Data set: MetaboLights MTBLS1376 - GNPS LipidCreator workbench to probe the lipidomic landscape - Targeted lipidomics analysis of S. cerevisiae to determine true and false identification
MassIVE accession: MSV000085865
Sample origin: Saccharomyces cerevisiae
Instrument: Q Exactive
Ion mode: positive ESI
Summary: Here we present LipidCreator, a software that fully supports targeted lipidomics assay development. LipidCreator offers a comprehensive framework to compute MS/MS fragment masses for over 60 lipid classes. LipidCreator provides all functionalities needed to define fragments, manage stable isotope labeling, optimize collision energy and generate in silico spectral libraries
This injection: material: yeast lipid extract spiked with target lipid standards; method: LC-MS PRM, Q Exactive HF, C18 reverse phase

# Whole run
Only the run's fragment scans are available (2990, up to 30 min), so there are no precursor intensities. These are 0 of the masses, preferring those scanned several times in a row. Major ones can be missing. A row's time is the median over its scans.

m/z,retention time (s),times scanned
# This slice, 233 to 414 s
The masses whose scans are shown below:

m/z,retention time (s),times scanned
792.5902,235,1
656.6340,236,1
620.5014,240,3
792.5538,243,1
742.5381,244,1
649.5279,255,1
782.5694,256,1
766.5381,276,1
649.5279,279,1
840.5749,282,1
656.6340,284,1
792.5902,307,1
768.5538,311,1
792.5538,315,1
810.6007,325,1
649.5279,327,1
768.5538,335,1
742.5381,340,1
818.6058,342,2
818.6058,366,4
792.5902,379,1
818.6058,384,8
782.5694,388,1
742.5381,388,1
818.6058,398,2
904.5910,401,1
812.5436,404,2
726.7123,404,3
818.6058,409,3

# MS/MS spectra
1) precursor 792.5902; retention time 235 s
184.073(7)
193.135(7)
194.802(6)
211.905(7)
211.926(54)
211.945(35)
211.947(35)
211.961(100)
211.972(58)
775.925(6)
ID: Tentative composition C46H83NO7P+. Much of the strong signal is not assigned to this ion.

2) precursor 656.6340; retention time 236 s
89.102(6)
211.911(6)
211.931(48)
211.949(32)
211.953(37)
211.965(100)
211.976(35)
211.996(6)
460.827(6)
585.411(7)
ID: Reads as inorganic or metal-containing ion.

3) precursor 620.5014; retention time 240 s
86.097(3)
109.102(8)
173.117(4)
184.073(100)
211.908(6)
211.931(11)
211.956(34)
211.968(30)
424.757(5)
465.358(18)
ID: Probably CerP 34:0;O2, C34H70NO6P, as [M+H]+.
Fragment ions: m/z 184.073 C5H15NO4P+ | m/z 109.102 C8H13+

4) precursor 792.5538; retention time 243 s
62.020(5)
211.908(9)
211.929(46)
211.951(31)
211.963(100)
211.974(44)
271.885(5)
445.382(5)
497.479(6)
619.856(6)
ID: Tentative composition C45H79NO8P+. Much of the strong signal is not assigned to this ion.

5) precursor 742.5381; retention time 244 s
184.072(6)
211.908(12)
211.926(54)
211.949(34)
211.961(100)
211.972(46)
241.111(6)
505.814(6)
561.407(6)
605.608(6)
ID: Tentative composition C41H77NO8P+. A better scan would help confirm this.

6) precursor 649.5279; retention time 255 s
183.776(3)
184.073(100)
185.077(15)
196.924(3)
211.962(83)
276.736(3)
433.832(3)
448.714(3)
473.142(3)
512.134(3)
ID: Level 3: SM 30:0;O2 | C35H73N2O6P | [M+H]+.
Fragment ions: m/z 184.073 C5H15NO4P+

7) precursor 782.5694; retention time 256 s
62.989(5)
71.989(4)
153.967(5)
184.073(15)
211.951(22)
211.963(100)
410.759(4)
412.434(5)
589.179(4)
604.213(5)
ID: Tentative composition C44H81NO8P+. Much of the strong signal is not assigned to this ion.

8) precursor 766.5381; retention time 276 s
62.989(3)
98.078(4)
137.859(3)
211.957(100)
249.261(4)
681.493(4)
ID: Tentative composition C43H77NO8P+.

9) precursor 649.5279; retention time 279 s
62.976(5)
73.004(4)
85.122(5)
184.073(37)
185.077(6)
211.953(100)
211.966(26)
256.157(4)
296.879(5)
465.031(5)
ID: Tentative composition C35H74N2O6P+. The call may need more than this one scan. Much of the strong signal is not assigned to this ion.

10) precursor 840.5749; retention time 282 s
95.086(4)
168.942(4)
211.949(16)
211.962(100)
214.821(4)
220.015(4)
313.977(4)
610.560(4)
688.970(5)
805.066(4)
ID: Tentative composition C46H83NO10P+. Much of the strong signal is not assigned to this ion.

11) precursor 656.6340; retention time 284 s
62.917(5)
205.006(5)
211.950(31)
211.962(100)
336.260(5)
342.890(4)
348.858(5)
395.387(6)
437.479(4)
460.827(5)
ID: Reads as inorganic or metal-containing ion.

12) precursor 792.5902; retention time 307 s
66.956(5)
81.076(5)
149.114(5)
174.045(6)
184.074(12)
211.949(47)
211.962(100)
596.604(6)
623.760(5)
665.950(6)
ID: Tentative composition C46H83NO7P+. Much of the strong signal is not assigned to this ion.

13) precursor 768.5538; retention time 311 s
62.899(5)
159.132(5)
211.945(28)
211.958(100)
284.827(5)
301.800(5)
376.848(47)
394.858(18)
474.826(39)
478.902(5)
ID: Tentative composition C43H79NO8P+. A better scan would help confirm this. Much of the strong signal is not assigned to this ion.

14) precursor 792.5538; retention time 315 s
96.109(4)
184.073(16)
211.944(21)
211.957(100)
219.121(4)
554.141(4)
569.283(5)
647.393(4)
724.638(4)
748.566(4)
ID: Tentative composition C45H79NO8P+. A better scan would help confirm this. Much of the strong signal is not assigned to this ion.

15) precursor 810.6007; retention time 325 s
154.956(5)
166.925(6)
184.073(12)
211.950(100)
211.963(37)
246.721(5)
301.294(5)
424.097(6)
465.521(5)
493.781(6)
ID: Composition C46H85NO8P+; not identified further. Much of the strong signal is not assigned to this ion.

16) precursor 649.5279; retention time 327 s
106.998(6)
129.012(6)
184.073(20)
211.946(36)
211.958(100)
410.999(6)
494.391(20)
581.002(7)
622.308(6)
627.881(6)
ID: Tentative composition C35H74N2O6P+. The call may need more than this one scan. Much of the strong signal is not assigned to this ion.

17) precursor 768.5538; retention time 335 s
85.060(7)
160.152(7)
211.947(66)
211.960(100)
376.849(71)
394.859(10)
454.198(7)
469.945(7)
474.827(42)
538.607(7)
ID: Tentative composition C43H79NO8P+. A better scan would help confirm this. Much of the strong signal is not assigned to this ion.

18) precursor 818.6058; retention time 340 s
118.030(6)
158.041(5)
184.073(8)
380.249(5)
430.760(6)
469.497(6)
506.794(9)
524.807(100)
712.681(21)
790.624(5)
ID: Tentative composition C48H85NO7P+. The call may need more than this one scan. Much of the strong signal is not assigned to this ion.

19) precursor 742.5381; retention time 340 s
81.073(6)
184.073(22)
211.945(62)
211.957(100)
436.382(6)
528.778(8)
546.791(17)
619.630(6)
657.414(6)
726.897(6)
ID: Tentative composition C41H77NO8P+. A better scan would help confirm this.

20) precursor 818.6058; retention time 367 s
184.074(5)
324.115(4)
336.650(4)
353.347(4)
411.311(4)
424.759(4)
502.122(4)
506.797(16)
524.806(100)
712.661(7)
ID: Tentative composition C48H85NO7P+. A better scan would help confirm this. Much of the strong signal is not assigned to this ion.

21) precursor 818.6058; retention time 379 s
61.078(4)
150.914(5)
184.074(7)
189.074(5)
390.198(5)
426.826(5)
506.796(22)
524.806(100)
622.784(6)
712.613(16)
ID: Tentative composition C48H85NO7P+. A better scan would help confirm this. Much of the strong signal is not assigned to this ion.

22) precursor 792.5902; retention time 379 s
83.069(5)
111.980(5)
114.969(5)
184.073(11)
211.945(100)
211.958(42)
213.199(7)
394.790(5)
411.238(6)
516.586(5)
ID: Tentative composition C46H83NO7P+. Much of the strong signal is not assigned to this ion.

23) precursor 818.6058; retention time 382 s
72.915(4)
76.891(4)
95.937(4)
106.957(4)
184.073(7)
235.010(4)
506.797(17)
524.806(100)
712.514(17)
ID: Tentative composition C48H85NO7P+. A better scan would help confirm this. Much of the strong signal is not assigned to this ion.

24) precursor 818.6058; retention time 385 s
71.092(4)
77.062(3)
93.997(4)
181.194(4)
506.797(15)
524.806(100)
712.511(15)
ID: Tentative composition C48H85NO7P+. A better scan would help confirm this. Much of the strong signal is not assigned to this ion.

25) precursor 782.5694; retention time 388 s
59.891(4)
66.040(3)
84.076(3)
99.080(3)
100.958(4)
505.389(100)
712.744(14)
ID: Composition C44H81NO8P+; not identified further. Class: Glycerophospholipids.
Fragment ions: m/z 505.389 C31H53O5+

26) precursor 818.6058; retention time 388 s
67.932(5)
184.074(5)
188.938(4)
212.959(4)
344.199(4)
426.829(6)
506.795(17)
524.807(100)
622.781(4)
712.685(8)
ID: Tentative composition C48H85NO7P+. A better scan would help confirm this. Much of the strong signal is not assigned to this ion.

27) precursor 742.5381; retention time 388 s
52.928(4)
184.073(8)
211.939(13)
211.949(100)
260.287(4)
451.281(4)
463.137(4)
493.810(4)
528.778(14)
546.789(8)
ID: Tentative composition C41H77NO8P+. Much of the strong signal is not assigned to this ion.

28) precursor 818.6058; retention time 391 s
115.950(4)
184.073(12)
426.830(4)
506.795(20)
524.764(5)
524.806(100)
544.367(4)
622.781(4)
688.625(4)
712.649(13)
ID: Tentative composition C48H85NO7P+. The call may need more than this one scan. Much of the strong signal is not assigned to this ion.

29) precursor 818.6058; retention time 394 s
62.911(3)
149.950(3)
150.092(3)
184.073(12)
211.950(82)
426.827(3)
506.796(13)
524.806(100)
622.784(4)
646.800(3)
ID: Tentative composition C48H85NO7P+. The call may need more than this one scan. Much of the strong signal is not assigned to this ion.

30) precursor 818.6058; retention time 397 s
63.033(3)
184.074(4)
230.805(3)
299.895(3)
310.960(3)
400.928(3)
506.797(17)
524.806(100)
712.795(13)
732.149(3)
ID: Tentative composition C48H85NO7P+. The call may need more than this one scan. Much of the strong signal is not assigned to this ion.

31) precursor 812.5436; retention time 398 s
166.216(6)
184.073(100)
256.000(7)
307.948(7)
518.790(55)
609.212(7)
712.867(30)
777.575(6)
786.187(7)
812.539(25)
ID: Tentatively the lipid PC 36:5;O2 (C44H78NO10P, [M+H]+).
Fragment ions: m/z 812.539 C44H79NO10P+ precursor | m/z 256.000 C9H7NO6P+ | m/z 184.073 C5H15NO4P+

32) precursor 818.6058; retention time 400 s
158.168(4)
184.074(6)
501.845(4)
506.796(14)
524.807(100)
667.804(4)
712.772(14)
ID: Tentative composition C48H85NO7P+. The call may need more than this one scan. Much of the strong signal is not assigned to this ion.

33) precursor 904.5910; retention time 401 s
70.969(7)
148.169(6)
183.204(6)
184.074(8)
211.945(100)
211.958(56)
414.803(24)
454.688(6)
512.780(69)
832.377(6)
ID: Tentative composition C47H87NO13P+.

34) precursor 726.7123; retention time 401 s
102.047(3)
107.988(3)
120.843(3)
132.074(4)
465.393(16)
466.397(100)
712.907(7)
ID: Tentative composition C49H92NO2+. Much of the strong signal is not assigned to this ion.

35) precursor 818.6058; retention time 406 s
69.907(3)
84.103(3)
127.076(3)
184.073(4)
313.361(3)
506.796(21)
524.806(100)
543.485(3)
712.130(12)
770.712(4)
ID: Tentative composition C48H85NO7P+. The call may need more than this one scan. Much of the strong signal is not assigned to this ion.

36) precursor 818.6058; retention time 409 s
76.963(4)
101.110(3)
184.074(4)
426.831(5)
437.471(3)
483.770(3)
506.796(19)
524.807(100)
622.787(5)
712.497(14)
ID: Tentative composition C48H85NO7P+. The call may need more than this one scan. Much of the strong signal is not assigned to this ion.

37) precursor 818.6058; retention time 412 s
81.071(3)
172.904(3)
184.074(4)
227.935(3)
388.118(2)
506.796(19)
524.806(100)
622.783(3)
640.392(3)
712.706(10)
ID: Tentative composition C48H85NO7P+. The call may need more than this one scan. Much of the strong signal is not assigned to this ion.

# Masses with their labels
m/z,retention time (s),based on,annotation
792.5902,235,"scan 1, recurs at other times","tentatively C46H83NO7P+ (the spectrum may be mixed) (perhaps background, or a peak's tail)"
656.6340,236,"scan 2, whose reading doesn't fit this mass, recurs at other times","not assigned (perhaps background, or a peak's tail)"
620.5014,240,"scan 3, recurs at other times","likely CerP 34:0;O2, C34H70NO6P [M+H]+ (perhaps background, or a peak's tail)"
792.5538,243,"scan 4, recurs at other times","tentatively C45H79NO8P+ (the spectrum may be mixed) (perhaps background, or a peak's tail)"
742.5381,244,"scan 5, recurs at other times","tentatively C41H77NO8P+ (perhaps background, or a peak's tail)"
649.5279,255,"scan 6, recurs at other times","SM 30:0;O2, C35H73N2O6P [M+H]+ (perhaps background, or a peak's tail)"
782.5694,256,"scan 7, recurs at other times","tentatively C44H81NO8P+ (the spectrum may be mixed) (perhaps background, or a peak's tail)"
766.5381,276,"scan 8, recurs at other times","tentatively C43H77NO8P+ (perhaps background, or a peak's tail)"
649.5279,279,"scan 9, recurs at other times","tentatively C35H74N2O6P+ (the spectrum may be mixed) (perhaps background, or a peak's tail)"
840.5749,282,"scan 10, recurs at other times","tentatively C46H83NO10P+ (the spectrum may be mixed) (perhaps background, or a peak's tail)"
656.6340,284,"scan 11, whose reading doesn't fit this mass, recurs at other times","not assigned (perhaps background, or a peak's tail)"
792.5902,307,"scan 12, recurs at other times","tentatively C46H83NO7P+ (the spectrum may be mixed) (perhaps background, or a peak's tail)"
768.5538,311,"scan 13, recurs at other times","tentatively C43H79NO8P+ (the spectrum may be mixed) (perhaps background, or a peak's tail)"
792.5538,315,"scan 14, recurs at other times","tentatively C45H79NO8P+ (the spectrum may be mixed) (perhaps background, or a peak's tail)"
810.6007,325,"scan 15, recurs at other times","probably C46H85NO8P+ (the spectrum may be mixed) (perhaps background, or a peak's tail)"
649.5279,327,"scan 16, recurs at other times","tentatively C35H74N2O6P+ (the spectrum may be mixed) (perhaps background, or a peak's tail)"
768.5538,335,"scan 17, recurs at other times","tentatively C43H79NO8P+ (the spectrum may be mixed) (perhaps background, or a peak's tail)"
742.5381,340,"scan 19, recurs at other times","tentatively C41H77NO8P+ (perhaps background, or a peak's tail)"
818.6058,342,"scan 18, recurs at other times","tentatively C48H85NO7P+ (the spectrum may be mixed) (perhaps background, or a peak's tail)"
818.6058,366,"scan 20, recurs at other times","tentatively C48H85NO7P+ (the spectrum may be mixed) (perhaps background, or a peak's tail)"
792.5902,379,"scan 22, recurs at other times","tentatively C46H83NO7P+ (the spectrum may be mixed) (perhaps background, or a peak's tail)"
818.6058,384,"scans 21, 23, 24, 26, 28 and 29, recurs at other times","tentatively C48H85NO7P+ (the spectrum may be mixed) (perhaps background, or a peak's tail)"
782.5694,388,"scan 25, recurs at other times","C44H81NO8P+ (perhaps background, or a peak's tail)"
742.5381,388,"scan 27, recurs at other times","tentatively C41H77NO8P+ (the spectrum may be mixed) (perhaps background, or a peak's tail)"
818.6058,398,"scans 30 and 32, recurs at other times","tentatively C48H85NO7P+ (the spectrum may be mixed) (perhaps background, or a peak's tail)"
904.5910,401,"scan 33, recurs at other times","tentatively C47H87NO13P+ (perhaps background, or a peak's tail)"
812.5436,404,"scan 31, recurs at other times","tentatively PC 36:5;O2, C44H78NO10P [M+H]+ (perhaps background, or a peak's tail)"
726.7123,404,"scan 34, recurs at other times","tentatively C49H92NO2+ (the spectrum may be mixed) (perhaps background, or a peak's tail)"
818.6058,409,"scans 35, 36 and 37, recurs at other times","tentatively C48H85NO7P+ (the spectrum may be mixed) (perhaps background, or a peak's tail)"